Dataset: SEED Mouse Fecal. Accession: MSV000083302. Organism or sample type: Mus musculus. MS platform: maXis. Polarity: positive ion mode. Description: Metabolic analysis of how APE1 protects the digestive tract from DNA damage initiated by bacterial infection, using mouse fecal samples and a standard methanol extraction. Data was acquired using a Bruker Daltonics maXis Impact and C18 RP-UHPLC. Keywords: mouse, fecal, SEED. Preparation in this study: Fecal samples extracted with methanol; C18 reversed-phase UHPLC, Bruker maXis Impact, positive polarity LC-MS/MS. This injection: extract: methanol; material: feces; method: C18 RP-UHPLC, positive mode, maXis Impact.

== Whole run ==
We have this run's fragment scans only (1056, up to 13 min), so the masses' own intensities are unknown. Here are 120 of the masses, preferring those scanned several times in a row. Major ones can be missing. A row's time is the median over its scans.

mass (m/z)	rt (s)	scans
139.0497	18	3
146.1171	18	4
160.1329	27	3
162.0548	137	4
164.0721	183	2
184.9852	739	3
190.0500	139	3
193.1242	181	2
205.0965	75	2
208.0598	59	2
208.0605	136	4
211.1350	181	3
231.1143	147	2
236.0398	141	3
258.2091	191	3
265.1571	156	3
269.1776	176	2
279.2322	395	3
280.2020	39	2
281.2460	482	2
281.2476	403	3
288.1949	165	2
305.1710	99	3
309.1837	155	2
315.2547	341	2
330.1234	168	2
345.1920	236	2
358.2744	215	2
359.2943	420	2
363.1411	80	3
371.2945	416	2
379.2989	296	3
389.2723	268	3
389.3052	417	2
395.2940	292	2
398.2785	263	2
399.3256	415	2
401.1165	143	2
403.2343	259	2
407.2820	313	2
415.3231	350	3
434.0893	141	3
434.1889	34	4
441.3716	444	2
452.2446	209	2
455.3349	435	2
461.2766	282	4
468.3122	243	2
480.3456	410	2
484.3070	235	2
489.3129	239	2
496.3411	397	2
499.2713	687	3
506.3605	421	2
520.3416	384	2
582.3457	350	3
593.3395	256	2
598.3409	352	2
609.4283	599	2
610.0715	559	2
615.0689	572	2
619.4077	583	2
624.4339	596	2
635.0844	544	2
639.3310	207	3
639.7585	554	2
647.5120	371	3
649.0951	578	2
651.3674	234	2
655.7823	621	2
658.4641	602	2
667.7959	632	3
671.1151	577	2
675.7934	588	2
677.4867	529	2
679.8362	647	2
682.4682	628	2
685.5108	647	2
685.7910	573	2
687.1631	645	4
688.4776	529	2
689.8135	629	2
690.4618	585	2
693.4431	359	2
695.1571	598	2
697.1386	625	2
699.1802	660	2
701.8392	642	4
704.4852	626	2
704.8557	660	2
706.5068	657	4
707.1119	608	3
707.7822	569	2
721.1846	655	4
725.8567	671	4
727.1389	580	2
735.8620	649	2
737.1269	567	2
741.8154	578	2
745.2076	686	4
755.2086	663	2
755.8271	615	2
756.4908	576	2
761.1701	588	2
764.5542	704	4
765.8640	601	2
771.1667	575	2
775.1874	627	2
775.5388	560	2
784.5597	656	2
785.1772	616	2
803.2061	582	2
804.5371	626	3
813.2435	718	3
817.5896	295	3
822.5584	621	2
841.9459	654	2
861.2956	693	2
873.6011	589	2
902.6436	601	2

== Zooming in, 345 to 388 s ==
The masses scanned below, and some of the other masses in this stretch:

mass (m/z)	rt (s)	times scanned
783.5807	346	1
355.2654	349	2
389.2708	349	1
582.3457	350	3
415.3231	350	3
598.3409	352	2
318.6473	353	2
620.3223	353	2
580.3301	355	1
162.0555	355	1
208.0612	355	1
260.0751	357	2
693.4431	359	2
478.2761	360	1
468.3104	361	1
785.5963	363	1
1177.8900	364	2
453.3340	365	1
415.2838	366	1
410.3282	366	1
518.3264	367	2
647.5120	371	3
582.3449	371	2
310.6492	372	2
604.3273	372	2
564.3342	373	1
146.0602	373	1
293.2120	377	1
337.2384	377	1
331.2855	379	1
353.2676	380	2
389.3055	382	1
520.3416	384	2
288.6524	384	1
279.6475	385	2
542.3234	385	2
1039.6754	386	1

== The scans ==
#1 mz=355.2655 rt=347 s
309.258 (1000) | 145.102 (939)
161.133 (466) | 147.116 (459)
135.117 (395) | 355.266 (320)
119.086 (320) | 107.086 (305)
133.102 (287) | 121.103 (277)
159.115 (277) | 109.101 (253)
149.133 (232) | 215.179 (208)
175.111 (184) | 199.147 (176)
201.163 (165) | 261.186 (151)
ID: [M+H-2H2O]+ of C24H38O4; best candidate, uncertain: 12-Ketolithocholic acid, CC(CCC(=O)O)C1CCC2C3CCC4CC(O)CCC4(C)C3CC(=O)C12C. Class: Steroids and steroid derivatives.
Assigned peaks: 107.086: C8H11+; 109.101: C8H13+; 119.086: C9H11+; 121.103: C9H13+; 133.102: C10H13+; 135.117: C10H15+; 145.102: C11H13+; 147.116: C11H15+; 149.133: C11H17+; 161.133: C12H17+; 175.111: C12H15O+; 199.147: C15H19+; 201.163: C15H21+; 215.179: C16H23+; 261.186: C17H25O2+ loss of C7H10; 309.258: C23H33+ loss of CH2O2; 355.266: precursor
Chance of each structure for C24H38O4 [M+H-2H2O]+: 12-Ketolithocholic acid, CC(CCC(=O)O)C1CCC2C3CCC4CC(O)CCC4(C)C3CC(=O)C12C (0.67); other (0.33)

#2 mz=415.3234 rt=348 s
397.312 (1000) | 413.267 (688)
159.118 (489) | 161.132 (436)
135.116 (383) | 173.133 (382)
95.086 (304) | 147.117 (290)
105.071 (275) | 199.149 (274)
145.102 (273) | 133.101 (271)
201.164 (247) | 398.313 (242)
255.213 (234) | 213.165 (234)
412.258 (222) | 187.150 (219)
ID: Likely trihydroxycholestanoic acid, CC(CCCC(C)C1CCC2C3C(O)CC4CC(O)CCC4(C)C3CC(O)C12C)C(=O)O or a close isomer (C27H46O5, [M+H-2H2O]+).
Assigned peaks: 95.086: C7H11+; 105.071: C8H9+; 133.101: C10H13+; 135.116: C10H15+; 145.102: C11H13+; 147.117: C11H15+; 159.118: C12H15+; 161.132: C12H17+; 173.133: C13H17+; 187.150: C14H19+; 199.149: C15H19+; 201.164: C15H21+; 213.165: C16H21+; 255.213: C19H27+; 397.312: C27H41O2+ loss of H2O
Chance of each structure for C27H46O5 [M+H-2H2O]+: trihydroxycholestanoic acid, CC(CCCC(C)C1CCC2C3C(O)CC4CC(O)CCC4(C)C3CC(O)C12C)C(=O)O (0.20); CC(CCCC(C)C1CC(O)C2C3C(O)CC4CC(O)CCC4(C)C3CCC12C)C(=O)O (0.06); CCC1C(O)C2C(CC(O)C3(C)C(C(C)CC(C)C(=O)O)CCC23)C2(C)CCC(O)CC12 (0.04); other (0.70)

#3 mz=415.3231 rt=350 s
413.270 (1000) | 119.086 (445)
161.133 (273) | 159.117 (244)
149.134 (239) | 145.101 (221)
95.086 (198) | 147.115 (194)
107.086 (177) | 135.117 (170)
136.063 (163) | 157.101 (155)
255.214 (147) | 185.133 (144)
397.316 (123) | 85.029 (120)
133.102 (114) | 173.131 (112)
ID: Composition C27H43O3+; not identified further.
Assigned peaks: 85.029: C4H5O2+; 95.086: C7H11+; 107.086: C8H11+; 119.086: C9H11+; 133.102: C10H13+; 135.117: C10H15+; 145.101: C11H13+; 147.115: C11H15+; 149.134: C11H17+; 157.101: C12H13+; 159.117: C12H15+; 161.133: C12H17+; 173.131: C13H17+; 185.133: C14H17+; 255.214: C19H27+
Chance of each structure for C27H46O5 [M+H-2H2O]+: 1beta,3alpha,7alpha-trihydroxy-5beta-cholestan-26-oic acid, CC(CCCC(C)C1CCC2C3C(O)CC4CC(O)CC(O)C4(C)C3CCC12C)C(=O)O (0.08); CC(CCCC(C)C1CC(O)C2C3C(O)CC4CC(O)CCC4(C)C3CCC12C)C(=O)O (0.05); other (0.87)

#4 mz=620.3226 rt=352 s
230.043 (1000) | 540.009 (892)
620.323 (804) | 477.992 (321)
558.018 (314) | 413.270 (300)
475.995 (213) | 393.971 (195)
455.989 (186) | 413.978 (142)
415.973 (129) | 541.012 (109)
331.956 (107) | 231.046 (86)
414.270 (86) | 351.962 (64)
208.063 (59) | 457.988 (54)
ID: Best ion formula, uncertain: C34H47NNaO8+. This ion alone may not settle the call. Some main peaks are unassigned, so the spectrum may be mixed.

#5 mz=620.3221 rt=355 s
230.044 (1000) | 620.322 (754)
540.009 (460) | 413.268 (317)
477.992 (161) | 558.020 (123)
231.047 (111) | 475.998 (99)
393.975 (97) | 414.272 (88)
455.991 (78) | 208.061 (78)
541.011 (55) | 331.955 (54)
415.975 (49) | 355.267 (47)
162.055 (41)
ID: Best ion formula, uncertain: C34H47NNaO8+. This ion alone may not settle the call.
Assigned peaks: 208.061: C10H10NO4+; 355.267: C24H35O2+; 620.322: precursor

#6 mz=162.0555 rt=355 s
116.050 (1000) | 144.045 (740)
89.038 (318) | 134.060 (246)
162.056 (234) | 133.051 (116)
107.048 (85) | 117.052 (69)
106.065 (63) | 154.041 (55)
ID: Likely formula C9H7NO2 ([M+H]+, ion C9H8NO2+). This scan alone may not settle the call.
Assigned peaks: 89.038: C7H5+ loss of C2H3NO2; 106.065: C7H8N+ loss of C2O2; 107.048: C7H7O+ loss of C2HNO; 116.050: C8H6N+ loss of CH2O2; 134.060: C8H8NO+ loss of CO; 144.045: C9H6NO+ loss of H2O; 162.056: precursor
Chance of each structure for C9H7NO2 [M+H]+: 2,8-Quinolinediol, O=c1ccc2cccc(O)c2[nH]1 (0.11); quinoline-2,6-diol, Oc1ccc2nc(O)ccc2c1 (0.04); Quinoline-4,8-diol, Oc1ccnc2c(O)cccc12 (0.03); other (0.82)

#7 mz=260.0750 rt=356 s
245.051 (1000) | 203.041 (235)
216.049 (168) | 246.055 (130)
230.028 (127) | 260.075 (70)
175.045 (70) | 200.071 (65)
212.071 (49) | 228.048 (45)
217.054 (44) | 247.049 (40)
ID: Likely formula C14H13NO2S ([M+H]+, ion C14H14NO2S+).
Assigned peaks: 200.071: C12H10NO2+ loss of C2H4S; 212.071: C13H10NO2+ loss of CH4S; 216.049: C12H10NOS+ loss of C2H4O; 228.048: C13H10NOS+ loss of CH4O; 230.028: C12H8NO2S+ loss of C2H6; 260.075: precursor

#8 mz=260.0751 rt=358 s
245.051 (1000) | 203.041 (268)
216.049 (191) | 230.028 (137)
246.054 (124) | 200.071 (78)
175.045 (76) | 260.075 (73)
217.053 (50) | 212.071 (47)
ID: Likely formula C14H13NO2S ([M+H]+, ion C14H14NO2S+).
Assigned peaks: 200.071: C12H10NO2+ loss of C2H4S; 212.071: C13H10NO2+ loss of CH4S; 216.049: C12H10NOS+ loss of C2H4O; 230.028: C12H8NO2S+ loss of C2H6; 260.075: precursor

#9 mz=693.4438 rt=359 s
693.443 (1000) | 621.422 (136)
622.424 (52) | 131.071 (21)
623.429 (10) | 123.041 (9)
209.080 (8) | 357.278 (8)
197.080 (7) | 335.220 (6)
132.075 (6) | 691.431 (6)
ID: Best ion formula, uncertain: C33H66NaO13+. This ion alone may not settle the call.
Assigned peaks: 123.041: C5H8NaO2+; 131.071: C6H11O3+; 693.443: precursor

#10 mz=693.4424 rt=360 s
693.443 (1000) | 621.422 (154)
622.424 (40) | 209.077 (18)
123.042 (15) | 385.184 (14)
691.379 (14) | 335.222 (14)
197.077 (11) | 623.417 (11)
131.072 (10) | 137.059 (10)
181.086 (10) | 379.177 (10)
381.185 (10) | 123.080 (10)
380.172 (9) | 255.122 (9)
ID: Best ion formula, uncertain: C33H66NaO13+. This ion alone may not settle the call.
Assigned peaks: 123.042: C5H8NaO2+; 123.080: C8H11O+; 131.072: C6H11O3+; 181.086: C10H13O3+; 197.077: C8H14NaO4+; 693.443: precursor

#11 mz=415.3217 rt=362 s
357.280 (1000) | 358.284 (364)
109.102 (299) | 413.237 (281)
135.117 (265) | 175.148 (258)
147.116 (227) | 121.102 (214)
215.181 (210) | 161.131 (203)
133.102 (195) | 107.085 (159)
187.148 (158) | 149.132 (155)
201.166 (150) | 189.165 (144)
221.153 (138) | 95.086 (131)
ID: [M+H-2H2O]+ of C27H46O5; a weak lead is CC(CCC(=O)OCCCO)C1CCC2C3CCC4CC(O)CCC4(C)C3CC(O)C12C or something close to it. Class: Steroids and steroid derivatives.
Assigned peaks: 95.086: C7H11+; 107.085: C8H11+; 109.102: C8H13+; 121.102: C9H13+; 133.102: C10H13+; 135.117: C10H15+; 147.116: C11H15+; 149.132: C11H17+; 161.131: C12H17+; 175.148: C13H19+; 187.148: C14H19+; 189.165: C14H21+; 201.166: C15H21+; 215.181: C16H23+; 221.153: C14H21O2+; 357.280: C24H37O2+ loss of C3H6O
Chance of each structure: CC(CCC(=O)OCCCO)C1CCC2C3CCC4CC(O)CCC4(C)C3CC(O)C12C as [M+H-2H2O]+ (0.23); CC(CCC(=O)OCCCO)C1CCC2C3C(O)CC4CC(O)CCC4(C)C3CCC12C as [M+H-2H2O]+ (0.14); C=CCOC(=O)CCC(C)C1CCC2C3CCC4CC(O)CCC4(C)C3CC(O)C12C as [M+H-H2O]+ (0.07); COCCOC(=O)CCC(C)C1CCC2C3CCC4CC(O)CCC4(C)C3CC(O)C12C as [M+H-2H2O]+ (0.03); other (0.53)

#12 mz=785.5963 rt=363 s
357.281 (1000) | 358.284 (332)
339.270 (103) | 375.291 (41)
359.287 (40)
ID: Best ion formula, uncertain: C48H81O8+. This scan alone may not settle the call.
Assigned peaks: 339.270: C24H35O+; 357.281: C24H37O2+; 375.291: C24H39O3+
Chance of each structure for C24H40O4 [2M+H]+: Hyodeoxycholic acid, CC(CCC(=O)O)C1CCC2C3CC(O)C4CC(O)CCC4(C)C3CCC12C (0.27); ChenoDeoxyCholic acid, CC(CCC(=O)O)C1CCC2C3C(O)CC4CC(O)CCC4(C)C3CCC12C (0.08); other (0.65)

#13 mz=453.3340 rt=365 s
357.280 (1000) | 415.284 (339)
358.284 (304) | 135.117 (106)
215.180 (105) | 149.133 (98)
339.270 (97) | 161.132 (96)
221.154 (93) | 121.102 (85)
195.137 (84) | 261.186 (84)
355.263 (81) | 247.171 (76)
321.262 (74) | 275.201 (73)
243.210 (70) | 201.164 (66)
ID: Best ion formula, uncertain: C30H45O3+. This scan alone may not settle the call.
Assigned peaks: 121.102: C9H13+; 135.117: C10H15+; 149.133: C11H17+; 161.132: C12H17+; 195.137: C12H19O2+; 201.164: C15H21+; 215.180: C16H23+; 221.154: C14H21O2+; 243.210: C18H27+; 247.171: C16H23O2+; 261.186: C17H25O2+; 275.201: C18H27O2+; 321.262: C24H33+; 339.270: C24H35O+; 355.263: C24H35O2+ loss of C6H10O; 357.280: C24H37O2+ loss of C6H8O

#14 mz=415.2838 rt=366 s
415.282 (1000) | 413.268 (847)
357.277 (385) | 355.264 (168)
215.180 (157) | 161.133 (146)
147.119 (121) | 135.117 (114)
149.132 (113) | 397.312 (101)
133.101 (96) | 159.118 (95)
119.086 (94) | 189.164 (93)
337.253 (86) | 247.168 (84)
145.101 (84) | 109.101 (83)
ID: Composition C24H40NaO4+; not identified further. Class: Steroids and steroid derivatives.
Assigned peaks: 119.086: C9H11+; 133.101: C10H13+; 135.117: C10H15+; 145.101: C11H13+; 147.119: C11H15+; 159.118: C12H15+; 161.133: C12H17+; 415.282: precursor

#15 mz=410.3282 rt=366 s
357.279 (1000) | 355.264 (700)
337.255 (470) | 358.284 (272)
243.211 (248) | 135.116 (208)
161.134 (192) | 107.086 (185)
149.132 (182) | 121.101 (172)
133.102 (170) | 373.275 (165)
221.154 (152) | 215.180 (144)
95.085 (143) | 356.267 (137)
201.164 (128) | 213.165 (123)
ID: Likely Deoxycholic acid, CC(CCC(=O)O)C1CCC2C3CCC4CC(O)CCC4(C)C3CC(O)C12C or a close isomer (C24H40O4, [M+NH4]+). Class: Steroids and steroid derivatives.
Assigned peaks: 95.085: C7H11+; 107.086: C8H11+; 121.101: C9H13+; 133.102: C10H13+; 135.116: C10H15+; 149.132: C11H17+; 161.134: C12H17+; 201.164: C15H21+; 213.165: C16H21+; 215.180: C16H23+; 221.154: C14H21O2+; 357.279: C24H37O2+ loss of 2 H2O + NH3
Chance of each structure for C24H40O4 [M+NH4]+: Deoxycholic acid, CC(CCC(=O)O)C1CCC2C3CCC4CC(O)CCC4(C)C3CC(O)C12C (0.45); CC1CCC2(C)C(C1)CC(O)C1C3CCC(C(C)CCC(=O)O)C3C(O)CC12 (0.08); CC(CCC(=O)O)C1CCC2C1C(C)CC1C2C(O)CC2CC(O)CCC21C (0.08); Isodeoxycholic acid, CC(CCC(=O)O)C1CCC2C3C(O)CC4CCCCC4(C)C3CC(O)C12C (0.07); CC(CCC(=O)O)C1CCC2C3CCC4CC(O)CCC4(C)C3C(O)CC12C (0.05); other (0.27)

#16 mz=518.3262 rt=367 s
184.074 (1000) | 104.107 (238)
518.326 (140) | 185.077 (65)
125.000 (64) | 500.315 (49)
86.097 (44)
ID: Likely formula C26H48NO7P ([M+H]+, ion C26H49NO7P+).
Assigned peaks: 86.097: C5H12N+; 104.107: C5H14NO+; 125.000: C2H6O4P+; 184.074: C5H15NO4P+; 500.315: C26H47NO6P+ loss of H2O; 518.326: precursor

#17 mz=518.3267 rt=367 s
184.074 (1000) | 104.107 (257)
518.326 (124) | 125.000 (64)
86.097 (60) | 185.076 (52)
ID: Likely formula C26H48NO7P ([M+H]+, ion C26H49NO7P+). Class: Glycerophospholipids.
Assigned peaks: 86.097: C5H12N+; 104.107: C5H14NO+; 125.000: C2H6O4P+; 518.326: precursor

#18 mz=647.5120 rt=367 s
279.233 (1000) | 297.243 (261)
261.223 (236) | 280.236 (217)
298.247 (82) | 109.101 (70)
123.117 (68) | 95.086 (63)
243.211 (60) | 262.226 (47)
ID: Best ion formula, uncertain: C36H71O9+.
Assigned peaks: 95.086: C7H11+; 109.101: C8H13+; 123.117: C9H15+; 243.211: C18H27+; 261.223: C18H29O+; 279.233: C18H31O2+; 297.243: C18H33O3+

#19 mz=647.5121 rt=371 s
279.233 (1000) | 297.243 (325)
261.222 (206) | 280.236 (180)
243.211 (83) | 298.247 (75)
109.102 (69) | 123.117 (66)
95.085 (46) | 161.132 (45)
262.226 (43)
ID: Best ion formula, uncertain: C36H71O9+.
Assigned peaks: 95.085: C7H11+; 109.102: C8H13+; 123.117: C9H15+; 161.132: C12H17+; 243.211: C18H27+; 261.222: C18H29O+; 279.233: C18H31O2+; 297.243: C18H33O3+

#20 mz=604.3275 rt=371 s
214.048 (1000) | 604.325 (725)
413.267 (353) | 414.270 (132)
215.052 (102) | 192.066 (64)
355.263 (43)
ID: Best ion formula, uncertain: C34H47NNaO7+.
Chance of each structure for C34H47NO7 [M+Na]+: CC(CCC(=O)O)C1CCC2C3C(O)CC4CC(OC(=O)CC5C(=O)Nc6ccccc65)CCC4(C)C3CC(O)C12C (in silico) (0.23); other (0.77)

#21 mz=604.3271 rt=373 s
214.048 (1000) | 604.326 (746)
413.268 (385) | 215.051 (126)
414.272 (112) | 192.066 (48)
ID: Best ion formula, uncertain: C34H47NNaO7+.
Assigned peaks: 192.066: C10H10NO3+; 604.326: precursor
Chance of each structure for C34H47NO7 [M+Na]+: CC(CCC(=O)O)C1CCC2C3C(O)CC4CC(OC(=O)CC5C(=O)Nc6ccccc65)CCC4(C)C3CC(O)C12C (in silico) (0.23); other (0.77)

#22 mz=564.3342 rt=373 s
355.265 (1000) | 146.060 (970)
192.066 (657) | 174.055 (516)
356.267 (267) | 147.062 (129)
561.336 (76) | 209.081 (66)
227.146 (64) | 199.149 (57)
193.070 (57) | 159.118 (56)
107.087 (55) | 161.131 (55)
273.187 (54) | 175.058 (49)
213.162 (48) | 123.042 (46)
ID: Likely formula C34H45NO6 ([M+H]+, ion C34H46NO6+). This scan alone may not settle the call.
Assigned peaks: 107.087: C8H11+; 146.060: C9H8NO+; 159.118: C12H15+; 161.131: C12H17+; 174.055: C10H8NO2+; 192.066: C10H10NO3+; 199.149: C15H19+; 209.081: C11H13O4+; 213.162: C16H21+; 227.146: C16H19O+; 273.187: C18H25O2+; 355.265: C24H35O2+
Chance of each structure for C34H45NO6 [M+H]+: CC(CCC(=O)O)C1CCC2C3C(=O)CC4CC(OC(=O)CC5C(=O)Nc6ccccc65)CCC4(C)C3CCC12C (in silico) (0.13); other (0.87)

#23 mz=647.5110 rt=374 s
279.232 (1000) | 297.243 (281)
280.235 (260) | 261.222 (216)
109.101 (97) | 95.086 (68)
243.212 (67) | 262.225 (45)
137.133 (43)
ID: Best ion formula, uncertain: C36H71O9+.
Assigned peaks: 95.086: C7H11+; 109.101: C8H13+; 137.133: C10H17+; 243.212: C18H27+; 261.222: C18H29O+; 279.232: C18H31O2+; 297.243: C18H33O3+

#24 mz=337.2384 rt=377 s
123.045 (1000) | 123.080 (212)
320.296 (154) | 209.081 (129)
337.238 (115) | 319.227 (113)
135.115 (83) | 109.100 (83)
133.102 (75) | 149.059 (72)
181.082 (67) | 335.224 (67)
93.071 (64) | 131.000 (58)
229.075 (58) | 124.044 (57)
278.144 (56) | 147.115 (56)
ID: Best ion formula, uncertain: C20H33O4+.
Assigned peaks: 93.071: C7H9+; 109.100: C8H13+; 123.045: C7H7O2+; 123.080: C8H11O+; 133.102: C10H13+; 149.059: C9H9O2+; 209.081: C11H13O4+; 319.227: C20H31O3+ loss of H2O; 337.238: precursor

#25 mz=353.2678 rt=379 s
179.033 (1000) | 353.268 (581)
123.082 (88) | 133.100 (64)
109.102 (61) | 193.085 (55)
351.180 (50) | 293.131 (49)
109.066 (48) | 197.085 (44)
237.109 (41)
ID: Best ion formula, uncertain: C21H37O4+. This scan alone may not settle the call.

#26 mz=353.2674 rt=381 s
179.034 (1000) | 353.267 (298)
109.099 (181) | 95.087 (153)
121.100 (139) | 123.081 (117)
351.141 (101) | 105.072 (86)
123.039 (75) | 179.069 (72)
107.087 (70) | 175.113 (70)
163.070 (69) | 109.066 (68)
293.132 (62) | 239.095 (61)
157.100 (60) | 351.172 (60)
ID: Best ion formula, uncertain: C21H37O4+. This scan alone may not settle the call.

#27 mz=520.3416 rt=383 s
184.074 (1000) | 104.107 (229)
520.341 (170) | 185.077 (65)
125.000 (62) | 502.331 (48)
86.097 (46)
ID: Likely formula C26H50NO7P ([M+H]+, ion C26H51NO7P+). Class: Glycerophospholipids.
Assigned peaks: 86.097: C5H12N+; 104.107: C5H14NO+; 125.000: C2H6O4P+; 184.074: C5H15NO4P+; 502.331: C26H49NO6P+ loss of H2O; 520.341: precursor

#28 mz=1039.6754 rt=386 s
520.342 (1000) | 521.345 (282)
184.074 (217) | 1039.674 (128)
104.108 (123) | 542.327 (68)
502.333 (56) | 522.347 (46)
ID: Appears at about the same time as scan 27, and the two masses fit one molecule, C26H50NO7P, as [M+H]+ there and [2M+H]+ here. So this ion is probably C52H101N2O14P2+.

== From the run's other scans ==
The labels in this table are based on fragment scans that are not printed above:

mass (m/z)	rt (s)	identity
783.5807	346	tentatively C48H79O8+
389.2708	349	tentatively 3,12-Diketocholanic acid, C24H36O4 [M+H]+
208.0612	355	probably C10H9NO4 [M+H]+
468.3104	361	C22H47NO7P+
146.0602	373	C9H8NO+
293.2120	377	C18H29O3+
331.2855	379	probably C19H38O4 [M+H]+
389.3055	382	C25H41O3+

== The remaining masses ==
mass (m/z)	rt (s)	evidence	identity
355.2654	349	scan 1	tentatively 12-Ketolithocholic acid, C24H38O4 [M+H-2H2O]+
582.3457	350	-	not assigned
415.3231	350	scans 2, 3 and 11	likely trihydroxycholestanoic acid or an isomer, C27H46O5 [M+H-2H2O]+
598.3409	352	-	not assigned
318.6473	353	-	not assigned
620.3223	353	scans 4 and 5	tentatively C34H47NNaO8+ (the spectrum may be mixed)
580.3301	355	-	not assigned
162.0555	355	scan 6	probably C9H7NO2 [M+H]+
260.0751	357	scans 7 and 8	probably C14H13NO2S [M+H]+
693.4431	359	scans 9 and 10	tentatively C33H66NaO13+
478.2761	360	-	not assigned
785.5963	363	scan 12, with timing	probably [2M+H]+ of the molecule that gives 410.3282 (likely Deoxycholic acid or an isomer)
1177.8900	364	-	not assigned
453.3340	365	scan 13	tentatively C30H45O3+
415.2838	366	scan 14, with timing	probably [M+Na]+ of the molecule that gives 410.3282 (likely Deoxycholic acid or an isomer)
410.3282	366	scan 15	likely Deoxycholic acid or an isomer, C24H40O4 [M+NH4]+
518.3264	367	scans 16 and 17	probably C26H48NO7P [M+H]+
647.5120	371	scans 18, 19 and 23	tentatively C36H71O9+
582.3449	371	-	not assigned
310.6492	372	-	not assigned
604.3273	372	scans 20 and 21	tentatively C34H47NNaO7+
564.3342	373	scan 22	probably C34H45NO6 [M+H]+
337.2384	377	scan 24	tentatively C20H33O4+
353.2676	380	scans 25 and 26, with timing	tentatively C21H37O4+, though it may just be [M+Na]+ of the molecule that gives 331.2855 (C19H38O4)
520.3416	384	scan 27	probably C26H50NO7P [M+H]+
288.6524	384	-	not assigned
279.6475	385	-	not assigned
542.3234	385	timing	probably [M+Na]+ of the molecule that gives 520.3416 (C26H50NO7P)
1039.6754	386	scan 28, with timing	probably [2M+H]+ of the molecule that gives 520.3416 (C26H50NO7P)

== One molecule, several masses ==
- At 366 s, 3 masses probably come from one molecule, likely Deoxycholic acid or an isomer (C24H40O4): 410.3282 [M+NH4]+, 415.2838 [M+Na]+ and 785.5963 [2M+H]+.
- At 384 s, 3 masses probably come from one molecule, C26H50NO7P: 520.3416 [M+H]+, 542.3234 [M+Na]+ and 1039.6754 [2M+H]+.